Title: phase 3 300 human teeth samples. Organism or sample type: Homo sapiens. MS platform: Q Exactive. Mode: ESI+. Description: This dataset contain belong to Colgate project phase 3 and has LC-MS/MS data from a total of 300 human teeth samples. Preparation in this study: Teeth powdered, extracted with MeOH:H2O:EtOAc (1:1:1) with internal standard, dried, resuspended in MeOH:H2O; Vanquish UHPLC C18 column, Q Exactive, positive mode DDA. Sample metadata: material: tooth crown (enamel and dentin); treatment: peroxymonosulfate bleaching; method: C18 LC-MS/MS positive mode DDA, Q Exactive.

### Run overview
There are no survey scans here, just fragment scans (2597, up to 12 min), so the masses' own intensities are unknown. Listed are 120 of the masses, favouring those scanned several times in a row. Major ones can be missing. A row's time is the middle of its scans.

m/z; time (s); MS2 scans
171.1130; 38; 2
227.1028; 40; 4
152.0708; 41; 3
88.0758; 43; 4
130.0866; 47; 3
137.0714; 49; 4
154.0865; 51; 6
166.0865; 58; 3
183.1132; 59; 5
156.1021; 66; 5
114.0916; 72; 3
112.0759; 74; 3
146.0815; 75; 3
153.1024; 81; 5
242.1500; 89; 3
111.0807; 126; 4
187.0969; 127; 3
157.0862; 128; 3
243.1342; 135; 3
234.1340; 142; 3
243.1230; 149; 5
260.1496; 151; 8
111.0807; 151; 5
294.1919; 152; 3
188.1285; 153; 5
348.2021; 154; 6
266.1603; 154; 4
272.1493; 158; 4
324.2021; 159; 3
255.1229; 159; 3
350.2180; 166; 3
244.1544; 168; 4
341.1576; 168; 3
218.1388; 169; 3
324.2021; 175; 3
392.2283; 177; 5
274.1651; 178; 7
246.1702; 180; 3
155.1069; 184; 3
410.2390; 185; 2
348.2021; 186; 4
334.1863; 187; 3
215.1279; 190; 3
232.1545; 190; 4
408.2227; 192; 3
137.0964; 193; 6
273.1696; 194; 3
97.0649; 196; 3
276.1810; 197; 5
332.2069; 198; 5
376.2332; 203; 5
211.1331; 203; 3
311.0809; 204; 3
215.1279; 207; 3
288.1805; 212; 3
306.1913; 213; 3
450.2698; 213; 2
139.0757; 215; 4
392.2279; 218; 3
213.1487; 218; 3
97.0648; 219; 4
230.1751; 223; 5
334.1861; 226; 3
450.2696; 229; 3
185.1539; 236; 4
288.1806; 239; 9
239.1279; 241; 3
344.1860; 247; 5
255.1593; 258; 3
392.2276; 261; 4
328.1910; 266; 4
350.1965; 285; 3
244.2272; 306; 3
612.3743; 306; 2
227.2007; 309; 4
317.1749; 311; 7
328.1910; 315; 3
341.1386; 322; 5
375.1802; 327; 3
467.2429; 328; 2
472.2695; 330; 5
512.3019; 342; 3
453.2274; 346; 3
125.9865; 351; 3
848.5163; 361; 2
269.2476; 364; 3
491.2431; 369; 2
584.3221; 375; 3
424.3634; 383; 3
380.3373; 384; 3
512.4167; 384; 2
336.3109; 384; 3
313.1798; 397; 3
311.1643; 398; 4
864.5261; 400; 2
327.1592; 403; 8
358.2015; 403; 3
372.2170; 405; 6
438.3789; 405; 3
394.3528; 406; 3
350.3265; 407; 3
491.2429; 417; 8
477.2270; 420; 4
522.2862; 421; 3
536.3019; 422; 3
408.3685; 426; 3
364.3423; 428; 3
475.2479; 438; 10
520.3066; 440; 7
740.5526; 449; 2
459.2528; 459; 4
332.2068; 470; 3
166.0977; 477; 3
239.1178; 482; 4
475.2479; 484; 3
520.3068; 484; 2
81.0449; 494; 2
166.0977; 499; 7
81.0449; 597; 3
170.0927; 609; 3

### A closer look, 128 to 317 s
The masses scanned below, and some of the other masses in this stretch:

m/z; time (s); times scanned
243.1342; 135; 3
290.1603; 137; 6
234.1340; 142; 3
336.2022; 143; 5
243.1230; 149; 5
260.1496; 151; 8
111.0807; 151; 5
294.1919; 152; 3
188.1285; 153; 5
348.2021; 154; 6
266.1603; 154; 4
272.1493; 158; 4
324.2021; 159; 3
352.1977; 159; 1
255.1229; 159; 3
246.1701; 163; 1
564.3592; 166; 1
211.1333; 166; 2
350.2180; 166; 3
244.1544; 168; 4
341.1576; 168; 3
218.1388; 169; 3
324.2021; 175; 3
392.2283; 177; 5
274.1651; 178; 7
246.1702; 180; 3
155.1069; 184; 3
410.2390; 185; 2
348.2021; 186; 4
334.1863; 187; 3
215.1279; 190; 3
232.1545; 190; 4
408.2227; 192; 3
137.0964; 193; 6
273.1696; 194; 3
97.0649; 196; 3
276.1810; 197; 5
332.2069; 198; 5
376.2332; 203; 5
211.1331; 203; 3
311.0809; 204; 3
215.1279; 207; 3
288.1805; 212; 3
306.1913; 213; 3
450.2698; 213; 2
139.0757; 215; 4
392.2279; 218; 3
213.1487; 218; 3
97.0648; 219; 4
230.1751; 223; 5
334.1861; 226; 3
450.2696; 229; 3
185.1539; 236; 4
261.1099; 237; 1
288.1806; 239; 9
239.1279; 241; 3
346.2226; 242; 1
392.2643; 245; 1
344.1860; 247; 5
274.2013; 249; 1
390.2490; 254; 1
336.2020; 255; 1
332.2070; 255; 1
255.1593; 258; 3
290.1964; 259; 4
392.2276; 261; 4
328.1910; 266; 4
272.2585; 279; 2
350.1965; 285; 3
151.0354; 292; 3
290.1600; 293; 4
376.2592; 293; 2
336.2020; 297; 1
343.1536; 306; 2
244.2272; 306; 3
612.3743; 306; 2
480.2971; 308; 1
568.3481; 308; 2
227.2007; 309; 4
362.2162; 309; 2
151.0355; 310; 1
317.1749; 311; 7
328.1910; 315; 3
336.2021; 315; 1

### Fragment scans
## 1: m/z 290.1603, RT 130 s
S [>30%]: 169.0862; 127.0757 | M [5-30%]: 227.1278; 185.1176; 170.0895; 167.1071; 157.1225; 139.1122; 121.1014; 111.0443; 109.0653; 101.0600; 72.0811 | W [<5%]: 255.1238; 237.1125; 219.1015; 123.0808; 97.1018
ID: Ion C13H24NO6+, likely [M+NH4]+ of C13H20O6; structure open.
Candidates for C13H20O6 [M+NH4]+, with the chance of each:
  6,8-dioxotridecanedioic acid, O=C(O)CCCCC(=O)CC(=O)CCCCC(=O)O: 5%
  CCC1CC(=O)OC(C)CC(=O)OC(C)CC(=O)O1: 3%
  CC(C)(CC(=O)CC(=O)CC(C)(C)C(=O)O)C(=O)O (in silico): 3%
  none of these: 89%
Fragment ions:
  101.0600 = C5H9O2+
  109.0653 = C7H9O+
  111.0443 = C6H7O2+
  121.1014 = C9H13+
  127.0757 = C7H11O2+
  139.1122 = C9H15O+
  157.1225 = C9H17O2+
  167.1071 = C10H15O2+
  169.0862 = C9H13O3+
  185.1176 = C10H17O3+
  227.1278 = C12H19O4+
  255.1238 = C13H19O5+

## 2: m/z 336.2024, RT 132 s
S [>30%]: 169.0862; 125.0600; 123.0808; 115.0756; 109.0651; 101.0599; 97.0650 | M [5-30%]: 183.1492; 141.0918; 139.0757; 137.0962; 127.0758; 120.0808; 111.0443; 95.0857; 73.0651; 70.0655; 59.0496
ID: The ion is C15H30NO7+.
Fragment ions:
  59.0496 = C3H7O+
  73.0651 = C4H9O+
  95.0857 = C7H11+
  97.0650 = C6H9O+
  101.0599 = C5H9O2+
  109.0651 = C7H9O+
  111.0443 = C6H7O2+
  115.0756 = C6H11O2+
  125.0600 = C7H9O2+
  127.0758 = C7H11O2+
  137.0962 = C9H13O+
  139.0757 = C8H11O2+
  141.0918 = C8H13O2+
  169.0862 = C9H13O3+

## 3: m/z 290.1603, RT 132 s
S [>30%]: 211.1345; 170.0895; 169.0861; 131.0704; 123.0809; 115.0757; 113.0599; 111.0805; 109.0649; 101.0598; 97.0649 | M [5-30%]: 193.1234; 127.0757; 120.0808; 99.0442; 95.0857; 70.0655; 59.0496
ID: The ion is C13H24NO6+.
Fragment ions:
  59.0496 = C3H7O+
  95.0857 = C7H11+
  97.0649 = C6H9O+
  99.0442 = C5H7O2+
  101.0598 = C5H9O2+
  109.0649 = C7H9O+
  111.0805 = C7H11O+
  113.0599 = C6H9O2+
  115.0757 = C6H11O2+
  127.0757 = C7H11O2+
  131.0704 = C6H11O3+
  169.0861 = C9H13O3+
  193.1234 = C12H17O2+

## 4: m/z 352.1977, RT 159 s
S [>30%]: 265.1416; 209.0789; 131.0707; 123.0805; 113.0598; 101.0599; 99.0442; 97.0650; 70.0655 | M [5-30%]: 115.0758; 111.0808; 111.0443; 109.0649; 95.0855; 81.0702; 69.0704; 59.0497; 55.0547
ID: The ion is C15H30NO8+.
Fragment ions:
  55.0547 = C4H7+
  59.0497 = C3H7O+
  69.0704 = C5H9+
  81.0702 = C6H9+
  95.0855 = C7H11+
  97.0650 = C6H9O+
  99.0442 = C5H7O2+
  101.0599 = C5H9O2+
  109.0649 = C7H9O+
  111.0443 = C6H7O2+
  111.0808 = C7H11O+
  113.0598 = C6H9O2+
  115.0758 = C6H11O2+
  131.0707 = C6H11O3+

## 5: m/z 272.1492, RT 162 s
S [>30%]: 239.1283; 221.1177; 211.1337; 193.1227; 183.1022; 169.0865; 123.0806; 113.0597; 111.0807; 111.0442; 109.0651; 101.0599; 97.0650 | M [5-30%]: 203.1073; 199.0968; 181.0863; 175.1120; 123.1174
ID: Best ion formula, uncertain: C13H22NO5+.
Fragment ions:
  97.0650 = C6H9O+
  101.0599 = C5H9O2+
  109.0651 = C7H9O+
  111.0442 = C6H7O2+
  111.0807 = C7H11O+
  113.0597 = C6H9O2+
  123.1174 = C9H15+
  169.0865 = C9H13O3+
  175.1120 = C12H15O+
  181.0863 = C10H13O3+
  183.1022 = C10H15O3+
  193.1227 = C12H17O2+
  199.0968 = C10H15O4+
  211.1337 = C12H19O3+

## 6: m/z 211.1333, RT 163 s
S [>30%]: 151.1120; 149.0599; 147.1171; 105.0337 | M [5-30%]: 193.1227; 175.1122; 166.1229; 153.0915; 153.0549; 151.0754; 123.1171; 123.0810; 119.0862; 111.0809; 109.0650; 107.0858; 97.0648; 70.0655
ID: Level 4: C12H19O3+.
Fragment ions:
  97.0648 = C6H9O+
  105.0337 = C7H5O+
  107.0858 = C8H11+
  109.0650 = C7H9O+
  111.0809 = C7H11O+
  119.0862 = C9H11+
  123.1171 = C9H15+
  147.1171 = C11H15+
  149.0599 = C9H9O2+
  151.0754 = C9H11O2+
  151.1120 = C10H15O+
  153.0549 = C8H9O3+
  153.0915 = C9H13O2+
  175.1122 = C12H15O+
  193.1227 = C12H17O2+

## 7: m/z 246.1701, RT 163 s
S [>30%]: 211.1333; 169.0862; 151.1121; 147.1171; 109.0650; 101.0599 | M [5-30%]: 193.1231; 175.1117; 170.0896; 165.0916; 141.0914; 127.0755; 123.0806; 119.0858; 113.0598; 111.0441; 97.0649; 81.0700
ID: The ion is C12H24NO4+.
Fragment ions:
  81.0700 = C6H9+
  97.0649 = C6H9O+
  101.0599 = C5H9O2+
  109.0650 = C7H9O+
  111.0441 = C6H7O2+
  113.0598 = C6H9O2+
  119.0858 = C9H11+
  127.0755 = C7H11O2+
  141.0914 = C8H13O2+
  147.1171 = C11H15+
  151.1121 = C10H15O+
  165.0916 = C10H13O2+
  169.0862 = C9H13O3+
  175.1117 = C12H15O+
  193.1231 = C12H17O2+
  211.1333 = C12H19O3+

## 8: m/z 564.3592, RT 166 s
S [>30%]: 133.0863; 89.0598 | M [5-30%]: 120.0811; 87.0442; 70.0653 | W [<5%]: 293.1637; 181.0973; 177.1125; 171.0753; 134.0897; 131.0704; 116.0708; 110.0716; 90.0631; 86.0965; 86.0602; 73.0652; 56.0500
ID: The ion is C24H54NO13+. Likely class: Organooxygen compounds.
Fragment ions:
  87.0442 = C4H7O2+
  89.0598 = C4H9O2+
  133.0863 = C6H13O3+
  177.1125 = C8H17O4+

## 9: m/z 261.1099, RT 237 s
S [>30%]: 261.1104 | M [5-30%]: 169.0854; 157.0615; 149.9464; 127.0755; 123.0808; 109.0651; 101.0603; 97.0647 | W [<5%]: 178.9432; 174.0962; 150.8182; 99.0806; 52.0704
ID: Ion C13H18NaO4+, likely [M+Na]+ of C13H18O4; structure open. A better scan would help confirm this.
Fragment ions:
  97.0647 = C6H9O+
  99.0806 = C6H11O+
  101.0603 = C5H9O2+
  109.0651 = C7H9O+
  127.0755 = C7H11O2+
  169.0854 = C9H13O3+
  261.1104 = C13H18NaO4+ precursor

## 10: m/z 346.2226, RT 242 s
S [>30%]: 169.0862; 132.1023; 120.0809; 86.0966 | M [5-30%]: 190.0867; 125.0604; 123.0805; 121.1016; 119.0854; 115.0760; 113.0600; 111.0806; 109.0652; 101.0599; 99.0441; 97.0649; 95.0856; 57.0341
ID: Ion C17H32NO6+, likely [M+H]+ of C17H31NO6; structure open.
Fragment ions:
  57.0341 = C3H5O+
  86.0966 = C5H12N+
  95.0856 = C7H11+
  97.0649 = C6H9O+
  99.0441 = C5H7O2+
  101.0599 = C5H9O2+
  109.0652 = C7H9O+
  111.0806 = C7H11O+
  113.0600 = C6H9O2+
  115.0760 = C6H11O2+
  119.0854 = C9H11+
  120.0809 = C8H10N+
  121.1016 = C9H13+
  125.0604 = C7H9O2+
  132.1023 = C6H14NO2+
  169.0862 = C9H13O3+
  190.0867 = C11H12NO2+

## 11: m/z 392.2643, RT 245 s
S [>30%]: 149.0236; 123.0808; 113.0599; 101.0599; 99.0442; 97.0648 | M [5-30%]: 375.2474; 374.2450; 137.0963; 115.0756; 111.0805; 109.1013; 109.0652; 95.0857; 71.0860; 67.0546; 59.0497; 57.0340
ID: Ion C19H38NO7+, likely [M+NH4]+ of C19H34O7; structure open.
Fragment ions:
  57.0340 = C3H5O+
  59.0497 = C3H7O+
  67.0546 = C5H7+
  71.0860 = C5H11+
  95.0857 = C7H11+
  97.0648 = C6H9O+
  99.0442 = C5H7O2+
  101.0599 = C5H9O2+
  109.0652 = C7H9O+
  109.1013 = C8H13+
  111.0805 = C7H11O+
  113.0599 = C6H9O2+
  115.0756 = C6H11O2+
  137.0963 = C9H13O+
  149.0236 = C8H5O3+

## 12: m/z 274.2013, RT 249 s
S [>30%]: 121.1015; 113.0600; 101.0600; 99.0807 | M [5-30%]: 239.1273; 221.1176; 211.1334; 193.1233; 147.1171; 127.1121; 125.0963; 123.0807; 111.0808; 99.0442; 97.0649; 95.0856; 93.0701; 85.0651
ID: Ion C14H28NO4+, likely [M+NH4]+ of C14H24O4; structure open.
Fragment ions:
  85.0651 = C5H9O+
  93.0701 = C7H9+
  95.0856 = C7H11+
  97.0649 = C6H9O+
  99.0442 = C5H7O2+
  99.0807 = C6H11O+
  101.0600 = C5H9O2+
  111.0808 = C7H11O+
  113.0600 = C6H9O2+
  121.1015 = C9H13+
  125.0963 = C8H13O+
  127.1121 = C8H15O+
  147.1171 = C11H15+
  193.1233 = C12H17O2+
  211.1334 = C12H19O3+

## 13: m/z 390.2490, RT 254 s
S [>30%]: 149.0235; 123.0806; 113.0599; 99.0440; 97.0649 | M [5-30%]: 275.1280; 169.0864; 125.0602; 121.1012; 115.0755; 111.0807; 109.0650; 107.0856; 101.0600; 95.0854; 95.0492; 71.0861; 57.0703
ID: Best ion formula, uncertain: C19H36NO7+.
Fragment ions:
  57.0703 = C4H9+
  71.0861 = C5H11+
  95.0492 = C6H7O+
  95.0854 = C7H11+
  97.0649 = C6H9O+
  99.0440 = C5H7O2+
  101.0600 = C5H9O2+
  107.0856 = C8H11+
  109.0650 = C7H9O+
  111.0807 = C7H11O+
  113.0599 = C6H9O2+
  115.0755 = C6H11O2+
  121.1012 = C9H13+
  125.0602 = C7H9O2+
  149.0235 = C8H5O3+
  169.0864 = C9H13O3+

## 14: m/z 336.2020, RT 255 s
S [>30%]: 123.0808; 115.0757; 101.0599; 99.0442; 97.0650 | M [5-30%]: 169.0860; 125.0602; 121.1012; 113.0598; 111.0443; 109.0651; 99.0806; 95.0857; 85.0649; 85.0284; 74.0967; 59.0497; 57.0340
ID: Ion C15H30NO7+, likely [M+NH4]+ of C15H26O7; structure open.
Fragment ions:
  57.0340 = C3H5O+
  59.0497 = C3H7O+
  85.0284 = C4H5O2+
  85.0649 = C5H9O+
  95.0857 = C7H11+
  97.0650 = C6H9O+
  99.0442 = C5H7O2+
  99.0806 = C6H11O+
  101.0599 = C5H9O2+
  109.0651 = C7H9O+
  111.0443 = C6H7O2+
  113.0598 = C6H9O2+
  115.0757 = C6H11O2+
  121.1012 = C9H13+
  125.0602 = C7H9O2+
  169.0860 = C9H13O3+

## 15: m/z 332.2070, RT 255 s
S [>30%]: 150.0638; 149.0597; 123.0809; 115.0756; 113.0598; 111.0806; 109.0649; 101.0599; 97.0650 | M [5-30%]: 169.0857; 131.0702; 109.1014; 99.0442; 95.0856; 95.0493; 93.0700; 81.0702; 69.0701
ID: Ion C16H30NO6+, likely [M+NH4]+ of C16H26O6; structure open.
Fragment ions:
  69.0701 = C5H9+
  81.0702 = C6H9+
  93.0700 = C7H9+
  95.0493 = C6H7O+
  95.0856 = C7H11+
  97.0650 = C6H9O+
  99.0442 = C5H7O2+
  101.0599 = C5H9O2+
  109.0649 = C7H9O+
  109.1014 = C8H13+
  111.0806 = C7H11O+
  113.0598 = C6H9O2+
  115.0756 = C6H11O2+
  131.0702 = C6H11O3+
  149.0597 = C9H9O2+
  169.0857 = C9H13O3+

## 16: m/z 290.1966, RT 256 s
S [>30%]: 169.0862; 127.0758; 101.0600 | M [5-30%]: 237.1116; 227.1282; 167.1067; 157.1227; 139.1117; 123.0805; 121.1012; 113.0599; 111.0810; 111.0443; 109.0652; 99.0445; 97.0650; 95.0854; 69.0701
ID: Ion C14H28NO5+, likely [M+NH4]+ of C14H24O5; structure open.
Fragment ions:
  69.0701 = C5H9+
  95.0854 = C7H11+
  97.0650 = C6H9O+
  99.0445 = C5H7O2+
  101.0600 = C5H9O2+
  109.0652 = C7H9O+
  111.0443 = C6H7O2+
  111.0810 = C7H11O+
  113.0599 = C6H9O2+
  121.1012 = C9H13+
  127.0758 = C7H11O2+
  139.1117 = C9H15O+
  157.1227 = C9H17O2+
  227.1282 = C12H19O4+

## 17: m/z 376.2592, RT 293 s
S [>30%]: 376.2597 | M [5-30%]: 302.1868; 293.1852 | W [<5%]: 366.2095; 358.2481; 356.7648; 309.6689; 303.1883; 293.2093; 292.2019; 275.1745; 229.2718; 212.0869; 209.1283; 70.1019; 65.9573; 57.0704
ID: [M+H]+ of C21H33N3O3, probably CC(C)(C)C(=O)Nc1cc(NC(=O)C(C)(C)C)cc(NC(=O)C(C)(C)C)c1. Likely class: Benzene and substituted derivatives.
Candidates for C21H33N3O3 [M+H]+, with the chance of each:
  CC(C)(C)C(=O)Nc1cc(NC(=O)C(C)(C)C)cc(NC(=O)C(C)(C)C)c1: 75%
  none of these: 25%
Fragment ions:
  57.0704 = C4H9+ from *C(C)(C)C
  209.1283 = C11H17N2O2+
  292.2019 = C16H26N3O2+ from *Nc1cc(NC(=O)C(C)(C)C)cc(NC(=O)C(C)(C)C)c1
  302.1868 = C17H24N3O2+
  376.2597 = C21H34N3O3+ precursor

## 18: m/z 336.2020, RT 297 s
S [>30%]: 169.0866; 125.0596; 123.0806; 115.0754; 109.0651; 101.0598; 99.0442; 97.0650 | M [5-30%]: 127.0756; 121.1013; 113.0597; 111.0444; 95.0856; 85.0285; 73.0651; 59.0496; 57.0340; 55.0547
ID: Ion C15H30NO7+, likely [M+NH4]+ of C15H26O7; structure open.
Fragment ions:
  55.0547 = C4H7+
  57.0340 = C3H5O+
  59.0496 = C3H7O+
  73.0651 = C4H9O+
  85.0285 = C4H5O2+
  95.0856 = C7H11+
  97.0650 = C6H9O+
  99.0442 = C5H7O2+
  101.0598 = C5H9O2+
  109.0651 = C7H9O+
  111.0444 = C6H7O2+
  113.0597 = C6H9O2+
  115.0754 = C6H11O2+
  121.1013 = C9H13+
  125.0596 = C7H9O2+
  127.0756 = C7H11O2+
  169.0866 = C9H13O3+

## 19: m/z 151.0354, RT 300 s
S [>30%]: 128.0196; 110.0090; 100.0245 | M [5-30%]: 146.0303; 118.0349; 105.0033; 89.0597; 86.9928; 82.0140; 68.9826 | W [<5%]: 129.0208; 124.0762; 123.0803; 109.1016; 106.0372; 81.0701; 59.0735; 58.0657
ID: Reads as magnesium adduct ion (MgC5H7N2O2+).

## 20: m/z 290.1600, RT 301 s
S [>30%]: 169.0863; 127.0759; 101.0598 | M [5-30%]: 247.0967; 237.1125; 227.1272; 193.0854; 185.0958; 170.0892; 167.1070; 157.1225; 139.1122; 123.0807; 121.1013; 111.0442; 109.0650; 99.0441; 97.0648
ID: Ion C13H24NO6+, likely [M+NH4]+ of C13H20O6; structure open.
Candidates for C13H20O6 [M+NH4]+, with the chance of each:
  6,8-dioxotridecanedioic acid, O=C(O)CCCCC(=O)CC(=O)CCCCC(=O)O: 5%
  CCC1CC(=O)OC(C)CC(=O)OC(C)CC(=O)O1: 3%
  CC(C)(CC(=O)CC(=O)CC(C)(C)C(=O)O)C(=O)O (in silico): 3%
  none of these: 89%
Fragment ions:
  97.0648 = C6H9O+
  99.0441 = C5H7O2+
  101.0598 = C5H9O2+
  109.0650 = C7H9O+
  111.0442 = C6H7O2+
  121.1013 = C9H13+
  127.0759 = C7H11O2+
  139.1122 = C9H15O+
  157.1225 = C9H17O2+
  167.1070 = C10H15O2+
  169.0863 = C9H13O3+
  193.0854 = C11H13O3+
  237.1125 = C13H17O4+

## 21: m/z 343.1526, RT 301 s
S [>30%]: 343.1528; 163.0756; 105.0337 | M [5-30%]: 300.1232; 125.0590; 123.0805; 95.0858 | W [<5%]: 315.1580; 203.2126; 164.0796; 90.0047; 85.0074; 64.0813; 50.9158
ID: [M+H]+ of C20H22O5; best candidate, uncertain: Di(propylene glycol) dibenzoate, CC(COCC(C)OC(=O)c1ccccc1)OC(=O)c1ccccc1. Likely class: Benzene and substituted derivatives.
Candidates for C20H22O5 [M+H]+, with the chance of each:
  Di(propylene glycol) dibenzoate, CC(COCC(C)OC(=O)c1ccccc1)OC(=O)c1ccccc1: 59%
  2-(2-benzoyloxypropoxy)propyl benzoate, CC(COC(=O)c1ccccc1)OCC(C)OC(=O)c1ccccc1: 11%
  3-(3-benzoyloxypropoxy)propyl benzoate, O=C(OCCCOCCCOC(=O)c1ccccc1)c1ccccc1: 10%
  2-(1-benzoyloxypropan-2-yloxy)propyl benzoate, CC(COC(=O)c1ccccc1)OC(C)COC(=O)c1ccccc1: 9%
  none of these: 11%
Fragment ions:
  95.0858 = C7H11+
  105.0337 = C7H5O+
  125.0590 = C7H9O2+
  163.0756 = C10H11O2+
  343.1528 = C20H23O5+ precursor

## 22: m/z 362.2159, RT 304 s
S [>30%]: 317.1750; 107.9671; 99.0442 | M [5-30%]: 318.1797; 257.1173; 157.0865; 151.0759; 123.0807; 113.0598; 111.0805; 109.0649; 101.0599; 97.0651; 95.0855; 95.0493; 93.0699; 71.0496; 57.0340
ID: Best ion formula, uncertain: C17H32NO7+. A better scan would help confirm this. Some main peaks are unassigned, so the spectrum may be mixed.

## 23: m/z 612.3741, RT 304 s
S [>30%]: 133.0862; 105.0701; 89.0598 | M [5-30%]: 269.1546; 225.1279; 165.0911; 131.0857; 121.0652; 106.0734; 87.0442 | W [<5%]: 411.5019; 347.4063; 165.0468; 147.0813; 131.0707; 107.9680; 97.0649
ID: Ion C32H54NO10+, likely [M+NH4]+ of C32H50O10; structure open.
Candidates for C32H50O10 [M+NH4]+, with the chance of each:
  CC(c1ccccc1)c1ccc(OCCOCCOCCOCCOCCOCCOCCOCCOCCO)cc1 (in silico): 9%
  OCCOCCOCCOCCOCCOCCOCCOCCOCCOc1ccccc1CCc1ccccc1 (in silico): 3%
  none of these: 88%
Fragment ions:
  87.0442 = C4H7O2+
  89.0598 = C4H9O2+
  105.0701 = C8H9+
  121.0652 = C8H9O+
  131.0857 = C10H11+
  133.0862 = C6H13O3+
  165.0911 = C10H13O2+
  225.1279 = C16H17O+
  269.1546 = C18H21O2+

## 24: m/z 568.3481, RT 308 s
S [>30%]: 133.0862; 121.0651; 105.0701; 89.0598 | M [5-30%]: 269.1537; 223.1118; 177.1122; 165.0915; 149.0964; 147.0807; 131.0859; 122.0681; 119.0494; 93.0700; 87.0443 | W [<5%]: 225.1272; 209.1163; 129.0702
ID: Ion C30H50NO9+, likely [M+NH4]+ of C30H46O9; structure open.
Candidates for C30H46O9 [M+NH4]+, with the chance of each:
  CC(c1ccccc1)c1ccc(OCCOCCOCCOCCOCCOCCOCCOCCO)cc1 (in silico): 10%
  none of these: 90%
Fragment ions:
  87.0443 = C4H7O2+
  89.0598 = C4H9O2+
  93.0700 = C7H9+
  105.0701 = C8H9+
  119.0494 = C8H7O+
  121.0651 = C8H9O+
  131.0859 = C10H11+
  133.0862 = C6H13O3+
  147.0807 = C10H11O+
  149.0964 = C10H13O+
  165.0915 = C10H13O2+
  177.1122 = C8H17O4+
  223.1118 = C16H15O+
  225.1272 = C16H17O+
  269.1537 = C18H21O2+

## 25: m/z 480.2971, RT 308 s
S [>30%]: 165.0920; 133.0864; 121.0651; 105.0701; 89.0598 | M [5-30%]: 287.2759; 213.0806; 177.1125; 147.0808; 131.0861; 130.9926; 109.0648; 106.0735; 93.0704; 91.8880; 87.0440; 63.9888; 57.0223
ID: Ion C26H42NO7+, likely [M+NH4]+ of C26H38O7; structure open.
Fragment ions:
  87.0440 = C4H7O2+
  93.0704 = C7H9+
  105.0701 = C8H9+
  109.0648 = C7H9O+
  121.0651 = C8H9O+
  131.0861 = C10H11+
  147.0808 = C10H11O+
  165.0920 = C10H13O2+

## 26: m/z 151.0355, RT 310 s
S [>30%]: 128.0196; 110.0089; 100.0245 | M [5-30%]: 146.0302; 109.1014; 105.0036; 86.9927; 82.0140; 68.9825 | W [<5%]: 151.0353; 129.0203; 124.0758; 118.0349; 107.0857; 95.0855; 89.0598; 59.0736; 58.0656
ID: Reads as magnesium adduct ion (MgC5H7N2O2+).

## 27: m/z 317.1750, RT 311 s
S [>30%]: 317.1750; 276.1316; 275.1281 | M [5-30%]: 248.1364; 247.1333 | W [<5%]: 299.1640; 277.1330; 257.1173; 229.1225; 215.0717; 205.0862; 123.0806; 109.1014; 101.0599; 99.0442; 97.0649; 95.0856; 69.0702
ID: Ion C19H25O4+, likely [M+H]+ of C19H24O4; structure open.
Fragment ions:
  95.0856 = C7H11+
  205.0862 = C12H13O3+
  247.1333 = C15H19O3+
  275.1281 = C16H19O4+
  317.1750 = C19H25O4+ precursor

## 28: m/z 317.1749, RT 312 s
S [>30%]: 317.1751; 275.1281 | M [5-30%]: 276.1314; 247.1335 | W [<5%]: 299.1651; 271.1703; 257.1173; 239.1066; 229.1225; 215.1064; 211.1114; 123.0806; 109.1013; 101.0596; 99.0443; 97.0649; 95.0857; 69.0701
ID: Ion C19H25O4+, likely [M+H]+ of C19H24O4; structure open.
Fragment ions:
  69.0701 = C5H9+
  95.0857 = C7H11+
  97.0649 = C6H9O+
  99.0443 = C5H7O2+
  101.0596 = C5H9O2+
  109.1013 = C8H13+
  211.1114 = C15H15O+
  215.1064 = C14H15O2+
  229.1225 = C15H17O2+
  239.1066 = C16H15O2+
  247.1335 = C15H19O3+
  257.1173 = C16H17O3+
  271.1703 = C18H23O2+
  275.1281 = C16H19O4+
  299.1651 = C19H23O3+
  317.1751 = C19H25O4+ precursor

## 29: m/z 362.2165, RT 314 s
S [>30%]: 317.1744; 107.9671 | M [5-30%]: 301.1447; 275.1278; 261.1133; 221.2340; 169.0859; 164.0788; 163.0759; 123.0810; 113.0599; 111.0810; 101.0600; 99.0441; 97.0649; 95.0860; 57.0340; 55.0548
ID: The ion is C17H32NO7+. A better scan would help confirm this. Some main peaks are unassigned, so the spectrum may be mixed.

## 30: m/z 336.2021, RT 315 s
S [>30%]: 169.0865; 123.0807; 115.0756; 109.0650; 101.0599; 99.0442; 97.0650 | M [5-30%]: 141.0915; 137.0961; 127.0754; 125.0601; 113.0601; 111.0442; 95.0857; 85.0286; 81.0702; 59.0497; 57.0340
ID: Ion C15H30NO7+, likely [M+NH4]+ of C15H26O7; structure open.
Fragment ions:
  57.0340 = C3H5O+
  59.0497 = C3H7O+
  81.0702 = C6H9+
  85.0286 = C4H5O2+
  95.0857 = C7H11+
  97.0650 = C6H9O+
  99.0442 = C5H7O2+
  101.0599 = C5H9O2+
  109.0650 = C7H9O+
  111.0442 = C6H7O2+
  113.0601 = C6H9O2+
  115.0756 = C6H11O2+
  125.0601 = C7H9O2+
  127.0754 = C7H11O2+
  137.0961 = C9H13O+
  141.0915 = C8H13O2+
  169.0865 = C9H13O3+

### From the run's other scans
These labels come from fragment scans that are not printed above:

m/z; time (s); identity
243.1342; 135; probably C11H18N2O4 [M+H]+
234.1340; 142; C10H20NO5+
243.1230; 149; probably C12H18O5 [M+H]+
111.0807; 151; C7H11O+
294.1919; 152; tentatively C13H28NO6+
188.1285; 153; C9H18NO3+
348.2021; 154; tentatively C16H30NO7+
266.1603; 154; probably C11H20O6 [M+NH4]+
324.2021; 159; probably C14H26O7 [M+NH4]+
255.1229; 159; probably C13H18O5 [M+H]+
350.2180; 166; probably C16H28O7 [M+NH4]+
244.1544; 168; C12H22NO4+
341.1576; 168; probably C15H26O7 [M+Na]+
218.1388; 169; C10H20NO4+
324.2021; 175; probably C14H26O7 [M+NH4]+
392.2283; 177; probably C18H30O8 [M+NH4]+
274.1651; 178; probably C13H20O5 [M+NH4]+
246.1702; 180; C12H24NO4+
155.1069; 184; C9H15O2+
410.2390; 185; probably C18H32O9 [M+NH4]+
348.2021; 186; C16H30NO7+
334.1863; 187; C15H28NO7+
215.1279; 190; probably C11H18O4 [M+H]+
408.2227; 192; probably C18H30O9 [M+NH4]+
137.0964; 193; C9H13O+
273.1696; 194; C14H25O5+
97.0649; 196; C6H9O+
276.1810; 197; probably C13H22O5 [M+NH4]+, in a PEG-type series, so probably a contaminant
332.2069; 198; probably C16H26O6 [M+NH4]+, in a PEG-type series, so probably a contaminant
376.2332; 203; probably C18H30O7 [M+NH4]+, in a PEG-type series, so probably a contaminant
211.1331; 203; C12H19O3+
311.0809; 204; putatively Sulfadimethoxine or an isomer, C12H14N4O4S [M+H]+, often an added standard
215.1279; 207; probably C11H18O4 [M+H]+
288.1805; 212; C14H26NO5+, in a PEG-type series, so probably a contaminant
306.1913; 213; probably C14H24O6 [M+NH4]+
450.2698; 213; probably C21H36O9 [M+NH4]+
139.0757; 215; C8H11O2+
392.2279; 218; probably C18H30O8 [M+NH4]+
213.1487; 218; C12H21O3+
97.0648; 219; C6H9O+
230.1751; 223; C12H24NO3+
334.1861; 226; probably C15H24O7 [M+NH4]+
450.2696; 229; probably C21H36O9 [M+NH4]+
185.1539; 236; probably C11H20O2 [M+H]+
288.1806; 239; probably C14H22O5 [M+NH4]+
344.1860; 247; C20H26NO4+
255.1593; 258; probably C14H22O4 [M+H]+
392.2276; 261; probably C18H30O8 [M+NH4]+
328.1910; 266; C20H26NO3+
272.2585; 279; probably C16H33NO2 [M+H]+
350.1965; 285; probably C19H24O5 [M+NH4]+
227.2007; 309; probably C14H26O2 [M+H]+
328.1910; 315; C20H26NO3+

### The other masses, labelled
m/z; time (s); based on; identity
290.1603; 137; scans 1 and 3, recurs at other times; probably C13H20O6 [M+NH4]+ (perhaps background, or a peak's tail)
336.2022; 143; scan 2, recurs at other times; C15H30NO7+ (perhaps background, or a peak's tail)
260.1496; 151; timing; probably [M+NH4]+ of the molecule that gives 243.1230 (C12H18O5)
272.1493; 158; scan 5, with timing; probably [M+NH4]+ of the molecule that gives 255.1229 (C13H18O5)
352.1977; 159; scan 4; C15H30NO8+
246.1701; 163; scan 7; C12H24NO4+
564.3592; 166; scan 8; C24H54NO13+
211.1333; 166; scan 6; C12H19O3+
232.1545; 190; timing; probably [M+NH4]+ of the molecule that gives 215.1279 (C11H18O4)
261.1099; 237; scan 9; probably C13H18O4 [M+Na]+
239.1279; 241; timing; probably [M+H]+ of the molecule that gives 261.1099 (C13H18O4)
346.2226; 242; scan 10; probably C17H31NO6 [M+H]+
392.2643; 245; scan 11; probably C19H34O7 [M+NH4]+
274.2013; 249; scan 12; probably C14H24O4 [M+NH4]+
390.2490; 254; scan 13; tentatively C19H36NO7+
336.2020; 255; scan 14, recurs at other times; probably C15H26O7 [M+NH4]+ (perhaps background, or a peak's tail)
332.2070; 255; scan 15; probably C16H26O6 [M+NH4]+
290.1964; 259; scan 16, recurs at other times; probably C14H24O5 [M+NH4]+ (perhaps background, or a peak's tail)
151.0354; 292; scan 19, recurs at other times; probably a magnesium adduct ion (perhaps background, or a peak's tail)
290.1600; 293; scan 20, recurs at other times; probably C13H20O6 [M+NH4]+ (perhaps background, or a peak's tail)
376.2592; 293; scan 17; likely CC(C)(C)C(=O)Nc1cc(NC(=O)C(C)(C)C)cc(NC(=O)C(C)(C)C)c1, C21H33N3O3 [M+H]+, usually a lab contaminant
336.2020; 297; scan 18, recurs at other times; probably C15H26O7 [M+NH4]+ (perhaps background, or a peak's tail)
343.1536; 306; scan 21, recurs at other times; tentatively Di(propylene glycol) dibenzoate, C20H22O5 [M+H]+, usually a lab contaminant (perhaps background, or a peak's tail)
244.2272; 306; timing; probably [M+NH4]+ of the molecule that gives 227.2007 (C14H26O2)
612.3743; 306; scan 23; probably C32H50O10 [M+NH4]+, in a PEG-type series, so probably a contaminant
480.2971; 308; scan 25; probably C26H38O7 [M+NH4]+, in a PEG-type series, so probably a contaminant
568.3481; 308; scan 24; probably C30H46O9 [M+NH4]+, in a PEG-type series, so probably a contaminant
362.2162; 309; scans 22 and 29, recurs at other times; tentatively C17H32NO7+ (the spectrum may be mixed) (perhaps background, or a peak's tail)
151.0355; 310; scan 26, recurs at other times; probably a magnesium adduct ion (perhaps background, or a peak's tail)
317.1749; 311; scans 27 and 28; probably C19H24O4 [M+H]+
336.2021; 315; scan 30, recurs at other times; probably C15H26O7 [M+NH4]+ (perhaps background, or a peak's tail)

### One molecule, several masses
- At 149 s, 2 masses probably come from one molecule, C12H18O5: 243.1230 [M+H]+ and 260.1496 [M+NH4]+.
- At 159 s, 2 masses probably come from one molecule, C13H18O5: 255.1229 [M+H]+ and 272.1493 [M+NH4]+.
- At 190 s, 2 masses probably come from one molecule, C11H18O4: 215.1279 [M+H]+ and 232.1545 [M+NH4]+.
- At 237 s, 2 masses probably come from one molecule, C13H18O4: 261.1099 [M+Na]+ and 239.1279 [M+H]+.
- At 309 s, 2 masses probably come from one molecule, C14H26O2: 227.2007 [M+H]+ and 244.2272 [M+NH4]+.